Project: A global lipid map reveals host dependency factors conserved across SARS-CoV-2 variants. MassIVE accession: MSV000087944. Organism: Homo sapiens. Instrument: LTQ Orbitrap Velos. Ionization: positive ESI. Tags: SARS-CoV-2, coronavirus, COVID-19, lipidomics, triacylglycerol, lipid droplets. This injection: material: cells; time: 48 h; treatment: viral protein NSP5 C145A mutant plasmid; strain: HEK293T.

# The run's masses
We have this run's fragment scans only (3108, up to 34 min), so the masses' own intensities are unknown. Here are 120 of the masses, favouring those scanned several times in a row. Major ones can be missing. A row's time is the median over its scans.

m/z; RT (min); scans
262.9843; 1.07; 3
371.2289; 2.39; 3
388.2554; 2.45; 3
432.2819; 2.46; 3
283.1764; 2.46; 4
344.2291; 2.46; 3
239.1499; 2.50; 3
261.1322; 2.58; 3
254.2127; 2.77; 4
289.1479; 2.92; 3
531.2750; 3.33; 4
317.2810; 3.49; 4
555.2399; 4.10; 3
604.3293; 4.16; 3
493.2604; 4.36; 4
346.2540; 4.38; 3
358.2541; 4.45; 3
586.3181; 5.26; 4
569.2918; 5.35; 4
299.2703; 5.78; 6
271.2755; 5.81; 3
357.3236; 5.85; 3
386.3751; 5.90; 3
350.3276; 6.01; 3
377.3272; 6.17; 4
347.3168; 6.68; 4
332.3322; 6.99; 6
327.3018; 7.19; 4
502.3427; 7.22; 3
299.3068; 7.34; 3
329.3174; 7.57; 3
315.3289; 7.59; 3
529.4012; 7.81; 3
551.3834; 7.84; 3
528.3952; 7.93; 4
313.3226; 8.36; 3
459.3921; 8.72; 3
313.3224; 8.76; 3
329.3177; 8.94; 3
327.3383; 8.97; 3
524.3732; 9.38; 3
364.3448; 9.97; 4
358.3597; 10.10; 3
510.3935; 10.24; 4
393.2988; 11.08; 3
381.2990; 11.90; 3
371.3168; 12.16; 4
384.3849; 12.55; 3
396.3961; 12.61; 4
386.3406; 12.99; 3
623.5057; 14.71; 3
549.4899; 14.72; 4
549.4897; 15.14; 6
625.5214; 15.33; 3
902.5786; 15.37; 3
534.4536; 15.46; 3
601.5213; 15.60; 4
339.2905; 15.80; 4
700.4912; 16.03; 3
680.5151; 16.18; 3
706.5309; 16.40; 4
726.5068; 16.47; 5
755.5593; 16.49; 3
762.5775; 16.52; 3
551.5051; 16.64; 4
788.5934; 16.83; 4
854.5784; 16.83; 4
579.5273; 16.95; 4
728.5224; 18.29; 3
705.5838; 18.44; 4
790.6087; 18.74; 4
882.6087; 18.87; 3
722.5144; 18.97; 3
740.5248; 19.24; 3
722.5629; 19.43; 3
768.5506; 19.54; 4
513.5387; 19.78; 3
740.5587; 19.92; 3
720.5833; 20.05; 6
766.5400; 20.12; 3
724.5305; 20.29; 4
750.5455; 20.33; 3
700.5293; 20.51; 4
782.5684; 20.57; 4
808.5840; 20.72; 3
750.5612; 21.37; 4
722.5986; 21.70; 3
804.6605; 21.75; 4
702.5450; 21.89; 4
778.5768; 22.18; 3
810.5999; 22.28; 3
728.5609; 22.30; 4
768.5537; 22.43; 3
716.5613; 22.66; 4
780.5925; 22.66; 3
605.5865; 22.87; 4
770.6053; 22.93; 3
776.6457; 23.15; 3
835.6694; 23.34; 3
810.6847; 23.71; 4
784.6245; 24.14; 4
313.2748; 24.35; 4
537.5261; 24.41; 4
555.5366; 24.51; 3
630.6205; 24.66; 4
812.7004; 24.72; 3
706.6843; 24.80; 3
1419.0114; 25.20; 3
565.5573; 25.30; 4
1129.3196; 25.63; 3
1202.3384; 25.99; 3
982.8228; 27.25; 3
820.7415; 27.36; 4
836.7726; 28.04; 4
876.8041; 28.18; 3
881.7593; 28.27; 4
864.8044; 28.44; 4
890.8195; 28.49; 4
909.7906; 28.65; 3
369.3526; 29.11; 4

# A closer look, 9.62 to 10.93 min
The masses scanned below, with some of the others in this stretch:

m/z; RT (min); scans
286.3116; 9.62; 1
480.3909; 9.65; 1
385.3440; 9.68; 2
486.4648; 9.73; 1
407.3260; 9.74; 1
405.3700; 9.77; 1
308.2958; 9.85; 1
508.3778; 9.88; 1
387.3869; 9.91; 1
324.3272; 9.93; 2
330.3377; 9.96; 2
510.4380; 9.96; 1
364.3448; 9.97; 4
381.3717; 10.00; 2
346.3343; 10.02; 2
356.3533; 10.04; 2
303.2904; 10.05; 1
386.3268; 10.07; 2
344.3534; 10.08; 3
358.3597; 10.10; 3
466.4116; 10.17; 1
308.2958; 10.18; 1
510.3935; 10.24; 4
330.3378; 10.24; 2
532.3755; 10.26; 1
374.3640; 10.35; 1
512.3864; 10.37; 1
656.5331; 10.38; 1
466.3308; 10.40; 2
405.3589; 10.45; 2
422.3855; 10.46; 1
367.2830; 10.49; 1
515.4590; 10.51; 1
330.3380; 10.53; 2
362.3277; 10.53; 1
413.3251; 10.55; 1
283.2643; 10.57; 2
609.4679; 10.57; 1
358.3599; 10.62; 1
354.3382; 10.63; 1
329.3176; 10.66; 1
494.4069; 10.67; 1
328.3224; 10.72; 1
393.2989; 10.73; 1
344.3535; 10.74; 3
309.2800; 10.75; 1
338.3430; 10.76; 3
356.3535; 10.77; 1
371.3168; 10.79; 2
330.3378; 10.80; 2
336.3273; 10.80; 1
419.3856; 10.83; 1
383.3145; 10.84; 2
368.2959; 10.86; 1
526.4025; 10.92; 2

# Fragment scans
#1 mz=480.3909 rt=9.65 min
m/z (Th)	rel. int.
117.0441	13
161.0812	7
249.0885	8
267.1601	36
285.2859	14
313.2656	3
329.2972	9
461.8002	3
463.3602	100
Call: Composition C25H54NO7+; not identified further. A better scan would help confirm this.

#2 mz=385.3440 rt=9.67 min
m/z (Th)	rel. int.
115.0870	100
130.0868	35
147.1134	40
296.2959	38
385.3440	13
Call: [M+H]+ of C22H44N2O3; probably Ornithine-C17:0, CCCCCCCCCCCCCCCCC(=O)NC(CCCN)C(=O)O or a near isomer. Confidence 0.88. Likely class: Carboxylic acids and derivatives.
Structure candidates for C22H44N2O3 [M+H]+, most likely first: Ornithine-C17:0, CCCCCCCCCCCCCCCCC(=O)NC(CCCN)C(=O)O: 0.07; Lys-C16:0, CCCCCCCCCCCCCCCC(=O)NC(CCCCN)C(=O)O: 0.04; other: 0.89
Fragment ions: 115.0870 C5H11N2O+; 130.0868 C6H12NO2+; 147.1134 C6H15N2O2+; 296.2959 C19H38NO+ (loss of C3H7NO2); 385.3440 C22H45N2O3+ (precursor)

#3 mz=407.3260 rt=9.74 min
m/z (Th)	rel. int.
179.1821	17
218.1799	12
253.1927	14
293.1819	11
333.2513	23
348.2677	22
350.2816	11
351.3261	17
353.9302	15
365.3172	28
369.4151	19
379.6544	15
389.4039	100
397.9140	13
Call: Appears at about the same time as scan 2, and the two masses fit one molecule, C22H44N2O3, as [M+H]+ there and [M+Na]+ here. That would make the ion C22H44N2NaO3+.

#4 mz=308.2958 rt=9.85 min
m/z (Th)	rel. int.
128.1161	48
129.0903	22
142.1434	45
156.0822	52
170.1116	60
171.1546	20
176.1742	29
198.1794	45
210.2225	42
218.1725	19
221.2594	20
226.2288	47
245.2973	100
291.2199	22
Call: Tentative composition C20H38NO+. Some main peaks are unassigned, so the spectrum may be mixed.

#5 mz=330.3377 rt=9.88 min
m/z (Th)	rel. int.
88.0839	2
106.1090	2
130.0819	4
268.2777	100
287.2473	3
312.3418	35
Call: Composition C20H44NO2+; not identified further. A better scan would help confirm this. Confidence 0.94.

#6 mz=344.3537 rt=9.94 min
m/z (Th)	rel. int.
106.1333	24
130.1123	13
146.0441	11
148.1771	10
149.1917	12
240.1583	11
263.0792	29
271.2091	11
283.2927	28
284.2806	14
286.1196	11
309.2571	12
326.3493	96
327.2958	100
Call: Tentative composition C21H46NO2+. A better scan would help confirm this. Some main peaks are unassigned, so the spectrum may be mixed.

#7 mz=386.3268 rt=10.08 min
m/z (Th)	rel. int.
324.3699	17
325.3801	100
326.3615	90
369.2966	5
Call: Tentative composition C22H44NO4+. A better scan would help confirm this. Some main peaks are unassigned, so the spectrum may be mixed.

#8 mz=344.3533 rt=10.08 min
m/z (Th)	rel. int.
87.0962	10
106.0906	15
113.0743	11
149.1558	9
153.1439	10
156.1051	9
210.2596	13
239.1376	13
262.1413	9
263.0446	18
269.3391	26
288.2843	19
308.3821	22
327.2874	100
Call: Tentative composition C21H46NO2+. Some main peaks are unassigned, so the spectrum may be mixed.

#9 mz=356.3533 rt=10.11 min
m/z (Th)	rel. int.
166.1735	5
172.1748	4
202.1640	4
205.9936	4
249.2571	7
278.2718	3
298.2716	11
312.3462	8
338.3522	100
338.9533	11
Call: Tentative composition C22H46NO2+. Some main peaks are unassigned, so the spectrum may be mixed.

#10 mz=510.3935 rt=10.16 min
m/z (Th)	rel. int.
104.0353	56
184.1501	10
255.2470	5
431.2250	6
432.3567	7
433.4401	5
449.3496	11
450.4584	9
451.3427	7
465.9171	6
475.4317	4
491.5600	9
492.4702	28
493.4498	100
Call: Tentative composition C26H57NO6P+. Some main peaks are unassigned, so the spectrum may be mixed.

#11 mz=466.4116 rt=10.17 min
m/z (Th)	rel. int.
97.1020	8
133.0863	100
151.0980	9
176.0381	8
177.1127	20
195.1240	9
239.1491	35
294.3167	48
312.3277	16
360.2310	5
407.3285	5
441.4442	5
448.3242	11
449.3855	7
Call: Tentatively CCCCCCCCCCCCCCCOCCOCCOCCOCCOCCO or a related isomer (C25H52O6, [M+NH4]+). Confidence 0.50. Likely class: Organooxygen compounds. A better scan would help confirm this.
Fragment ions: 97.1020 C7H13+; 151.0980 C6H15O4+; 195.1240 C8H19O5+; 239.1491 C10H23O6+; 449.3855 C25H53O6+ (loss of NH3)

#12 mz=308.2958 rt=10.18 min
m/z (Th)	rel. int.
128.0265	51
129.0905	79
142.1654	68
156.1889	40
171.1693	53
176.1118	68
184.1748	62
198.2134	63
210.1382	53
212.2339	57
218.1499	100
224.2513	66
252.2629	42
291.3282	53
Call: Tentative composition C20H38NO+. A better scan would help confirm this. Some main peaks are unassigned, so the spectrum may be mixed.

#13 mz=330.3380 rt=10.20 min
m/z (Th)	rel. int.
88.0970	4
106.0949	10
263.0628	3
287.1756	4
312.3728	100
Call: Tentative composition C20H44NO2+.

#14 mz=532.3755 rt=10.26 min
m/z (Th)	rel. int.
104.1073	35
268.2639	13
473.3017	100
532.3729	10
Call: A weak lead: LPC O-18:0, C26H56NO6P, [M+Na]+. Confidence 0.60.
Fragment ions: 104.1073 C5H14NO+; 268.2639 C17H34NO+; 473.3017 C23H47NaO6P+ (loss of C3H9N); 532.3729 C26H56NNaO6P+ (precursor)

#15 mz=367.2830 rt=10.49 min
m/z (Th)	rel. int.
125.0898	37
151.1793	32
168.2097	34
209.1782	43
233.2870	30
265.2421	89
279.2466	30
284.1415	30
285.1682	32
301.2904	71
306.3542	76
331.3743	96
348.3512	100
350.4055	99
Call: Tentative composition C20H40NaO4+. Another ion of the same compound would help confirm this. Some main peaks are unassigned, so the spectrum may be mixed.

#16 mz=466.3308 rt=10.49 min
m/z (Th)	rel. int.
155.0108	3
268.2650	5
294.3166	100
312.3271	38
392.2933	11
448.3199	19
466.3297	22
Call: Ion C23H49NO6P+, likely [M+H]+ of C23H48NO6P; structure open. Confidence 0.98. Likely class: Glycerophospholipids.
Fragment ions: 268.2650 C17H34NO+ (loss of C6H15O5P); 294.3166 C20H40N+ (loss of C3H9O6P); 312.3271 C20H42NO+ (loss of C3H7O5P); 392.2933 C20H43NO4P+ (loss of C3H6O2); 448.3199 C23H47NO5P+ (loss of H2O); 466.3297 C23H49NO6P+ (precursor)

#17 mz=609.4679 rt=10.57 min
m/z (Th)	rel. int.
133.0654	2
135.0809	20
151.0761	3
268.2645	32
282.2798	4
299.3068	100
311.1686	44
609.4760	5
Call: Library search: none. Ranked ion formulas (unconfirmed): C35H65N2O4S+, score 0.21. Small ions: 135.0809 C9H11O+.

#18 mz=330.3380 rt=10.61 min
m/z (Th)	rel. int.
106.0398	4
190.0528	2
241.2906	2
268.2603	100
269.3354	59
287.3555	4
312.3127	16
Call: Tentative composition C20H44NO2+. Some main peaks are unassigned, so the spectrum may be mixed.

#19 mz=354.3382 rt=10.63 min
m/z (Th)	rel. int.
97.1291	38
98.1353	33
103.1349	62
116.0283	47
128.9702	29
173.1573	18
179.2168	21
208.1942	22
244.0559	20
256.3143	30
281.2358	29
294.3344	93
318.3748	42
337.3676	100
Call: Tentative composition C22H44NO2+. A better scan would help confirm this. Some main peaks are unassigned, so the spectrum may be mixed.

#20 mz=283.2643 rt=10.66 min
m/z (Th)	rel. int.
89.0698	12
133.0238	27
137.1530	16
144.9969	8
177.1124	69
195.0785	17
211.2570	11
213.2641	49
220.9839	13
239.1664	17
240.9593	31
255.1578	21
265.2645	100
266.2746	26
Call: Tentative composition C18H35O2+. A better scan would help confirm this. Some main peaks are unassigned, so the spectrum may be mixed.

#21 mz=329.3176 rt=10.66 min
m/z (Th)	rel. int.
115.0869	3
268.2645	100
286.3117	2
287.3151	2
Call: Tentative composition C19H41N2O2+. Confidence 0.87.
Structure candidates for C19H40N2O2 [M+H]+, most likely first: N-[2-(2-hydroxyethylamino)ethyl]pentadecanamide, CCCCCCCCCCCCCCC(=O)NCCNCCO: 0.24; N,N-dimethyl-3-(tetradecanoylamino)propan-1-amine oxide, CCCCCCCCCCCCCC(=O)NCCC[N+](C)(C)[O-]: 0.05; other: 0.71
Fragment ions: 268.2645 C17H34NO+ (loss of C2H7NO)

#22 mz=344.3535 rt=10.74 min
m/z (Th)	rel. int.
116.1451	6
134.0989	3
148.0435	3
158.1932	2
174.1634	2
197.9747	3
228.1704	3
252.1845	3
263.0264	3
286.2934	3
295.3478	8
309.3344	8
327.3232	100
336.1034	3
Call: Tentative composition C21H46NO2+.

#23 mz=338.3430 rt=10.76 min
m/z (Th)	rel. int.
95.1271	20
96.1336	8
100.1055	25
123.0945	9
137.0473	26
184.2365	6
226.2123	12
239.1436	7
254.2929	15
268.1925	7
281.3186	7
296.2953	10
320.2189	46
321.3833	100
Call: Tentative composition C22H44NO+. A better scan would help confirm this. Some main peaks are unassigned, so the spectrum may be mixed.

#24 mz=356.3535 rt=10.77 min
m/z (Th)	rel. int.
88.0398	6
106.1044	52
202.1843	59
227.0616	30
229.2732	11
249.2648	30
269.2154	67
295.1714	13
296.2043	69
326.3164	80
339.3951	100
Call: Tentative composition C22H46NO2+. Some main peaks are unassigned, so the spectrum may be mixed.

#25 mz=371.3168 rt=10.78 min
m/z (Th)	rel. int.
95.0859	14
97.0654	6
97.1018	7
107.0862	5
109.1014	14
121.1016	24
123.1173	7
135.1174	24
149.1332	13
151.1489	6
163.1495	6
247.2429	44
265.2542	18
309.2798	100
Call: Ion C22H43O4+, likely [M+H]+ of C22H42O4; structure open. Confidence 1.00. Likely class: Fatty Acyls.
Structure candidates for C22H42O4 [M+H]+, most likely first: 2-(2-hydroxyethoxy)ethyl (Z)-octadec-9-enoate, CCCCCCCCC=CCCCCCCCC(=O)OCCOCCO: 0.48; other: 0.52
Fragment ions: 95.0859 C7H11+; 97.0654 C6H9O+; 97.1018 C7H13+; 107.0862 C8H11+; 109.1014 C8H13+; 121.1016 C9H13+; 123.1173 C9H15+; 135.1174 C10H15+; 149.1332 C11H17+; 151.1489 C11H19+; 163.1495 C12H19+; 265.2542 C18H33O+ (loss of C4H10O3); 309.2798 C20H37O2+ (loss of C2H6O2)

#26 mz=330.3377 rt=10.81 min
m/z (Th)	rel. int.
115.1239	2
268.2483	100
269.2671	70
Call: Tentative composition C20H44NO2+. Some main peaks are unassigned, so the spectrum may be mixed.

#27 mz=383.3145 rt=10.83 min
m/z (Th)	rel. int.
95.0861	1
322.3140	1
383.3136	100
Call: Composition C21H44NaO4+; not identified further. Another ion of the same compound would help confirm this.

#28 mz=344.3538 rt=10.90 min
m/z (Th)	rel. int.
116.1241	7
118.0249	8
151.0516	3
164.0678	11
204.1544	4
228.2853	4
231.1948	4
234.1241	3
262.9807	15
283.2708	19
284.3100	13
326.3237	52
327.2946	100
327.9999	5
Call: Tentative composition C21H46NO2+. A better scan would help confirm this. Some main peaks are unassigned, so the spectrum may be mixed.

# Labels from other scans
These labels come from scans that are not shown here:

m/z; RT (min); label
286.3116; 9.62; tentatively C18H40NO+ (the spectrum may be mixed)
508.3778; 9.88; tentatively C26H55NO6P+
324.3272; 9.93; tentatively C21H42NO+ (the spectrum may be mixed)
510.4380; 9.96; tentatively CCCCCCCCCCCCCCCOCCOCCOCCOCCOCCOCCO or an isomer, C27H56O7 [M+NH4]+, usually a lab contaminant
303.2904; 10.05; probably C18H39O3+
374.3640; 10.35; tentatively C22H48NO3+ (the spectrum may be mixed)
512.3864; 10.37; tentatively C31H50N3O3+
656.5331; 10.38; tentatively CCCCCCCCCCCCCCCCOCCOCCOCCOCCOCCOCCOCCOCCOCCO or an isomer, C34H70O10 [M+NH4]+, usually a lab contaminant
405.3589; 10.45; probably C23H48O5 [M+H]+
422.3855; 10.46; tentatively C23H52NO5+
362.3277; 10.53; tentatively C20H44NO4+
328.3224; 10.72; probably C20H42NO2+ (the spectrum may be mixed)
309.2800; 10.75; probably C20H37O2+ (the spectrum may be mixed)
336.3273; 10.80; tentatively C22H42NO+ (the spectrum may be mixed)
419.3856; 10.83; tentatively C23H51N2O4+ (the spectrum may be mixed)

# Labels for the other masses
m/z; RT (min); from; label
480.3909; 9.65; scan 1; probably C25H54NO7+
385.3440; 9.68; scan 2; likely Ornithine-C17:0 or an isomer, C22H44N2O3 [M+H]+
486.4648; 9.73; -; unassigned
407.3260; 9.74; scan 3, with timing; probably [M+Na]+ of the molecule that gives 385.3440 (likely Ornithine-C17:0 or an isomer)
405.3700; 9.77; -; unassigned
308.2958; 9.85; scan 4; tentatively C20H38NO+ (the spectrum may be mixed)
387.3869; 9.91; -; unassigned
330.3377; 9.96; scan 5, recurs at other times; probably C20H44NO2+ (perhaps background, or a peak's tail)
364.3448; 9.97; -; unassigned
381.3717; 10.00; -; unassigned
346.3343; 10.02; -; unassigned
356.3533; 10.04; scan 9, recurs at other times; tentatively C22H46NO2+ (the spectrum may be mixed) (perhaps background, or a peak's tail)
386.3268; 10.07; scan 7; tentatively C22H44NO4+ (the spectrum may be mixed)
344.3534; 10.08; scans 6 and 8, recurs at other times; tentatively C21H46NO2+ (the spectrum may be mixed) (perhaps background, or a peak's tail)
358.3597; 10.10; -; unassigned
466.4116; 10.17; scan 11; tentatively CCCCCCCCCCCCCCCOCCOCCOCCOCCOCCO or an isomer, C25H52O6 [M+NH4]+, usually a lab contaminant
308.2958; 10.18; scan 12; tentatively C20H38NO+ (the spectrum may be mixed)
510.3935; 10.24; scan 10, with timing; probably [M+H]+ of the molecule that gives 532.3755 (tentatively LPC O-18:0)
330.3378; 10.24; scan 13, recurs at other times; tentatively C20H44NO2+ (perhaps background, or a peak's tail)
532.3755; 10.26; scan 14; tentatively LPC O-18:0, C26H56NO6P [M+Na]+
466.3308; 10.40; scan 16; probably C23H48NO6P [M+H]+
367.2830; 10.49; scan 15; tentatively C20H40NaO4+ (the spectrum may be mixed)
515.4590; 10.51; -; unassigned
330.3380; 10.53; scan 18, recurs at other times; tentatively C20H44NO2+ (the spectrum may be mixed) (perhaps background, or a peak's tail)
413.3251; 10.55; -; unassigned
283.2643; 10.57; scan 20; tentatively C18H35O2+ (the spectrum may be mixed)
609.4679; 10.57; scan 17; unassigned
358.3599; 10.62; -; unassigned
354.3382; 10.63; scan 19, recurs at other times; tentatively C22H44NO2+ (the spectrum may be mixed) (perhaps background, or a peak's tail)
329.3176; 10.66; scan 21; tentatively C19H41N2O2+
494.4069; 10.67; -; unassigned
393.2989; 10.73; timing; probably [M+Na]+ of the molecule that gives 371.3168 (C22H42O4)
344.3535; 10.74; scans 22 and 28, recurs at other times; tentatively C21H46NO2+ (perhaps background, or a peak's tail)
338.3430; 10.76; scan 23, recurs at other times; tentatively C22H44NO+ (the spectrum may be mixed) (perhaps background, or a peak's tail)
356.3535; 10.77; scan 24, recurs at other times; tentatively C22H46NO2+ (the spectrum may be mixed) (perhaps background, or a peak's tail)
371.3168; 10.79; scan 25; probably C22H42O4 [M+H]+
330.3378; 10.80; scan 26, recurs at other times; tentatively C20H44NO2+ (the spectrum may be mixed) (perhaps background, or a peak's tail)
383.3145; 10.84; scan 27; probably C21H44NaO4+
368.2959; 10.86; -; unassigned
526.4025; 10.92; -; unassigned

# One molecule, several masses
- At 9.68 min, 2 masses probably come from one molecule, likely Ornithine-C17:0 or an isomer (C22H44N2O3): 385.3440 [M+H]+ and 407.3260 [M+Na]+.
- At 10.26 min, 2 masses probably come from one molecule, tentatively LPC O-18:0 (C26H56NO6P): 532.3755 [M+Na]+ and 510.3935 [M+H]+.
- At 10.79 min, 2 masses probably come from one molecule, C22H42O4: 371.3168 [M+H]+ and 393.2989 [M+Na]+.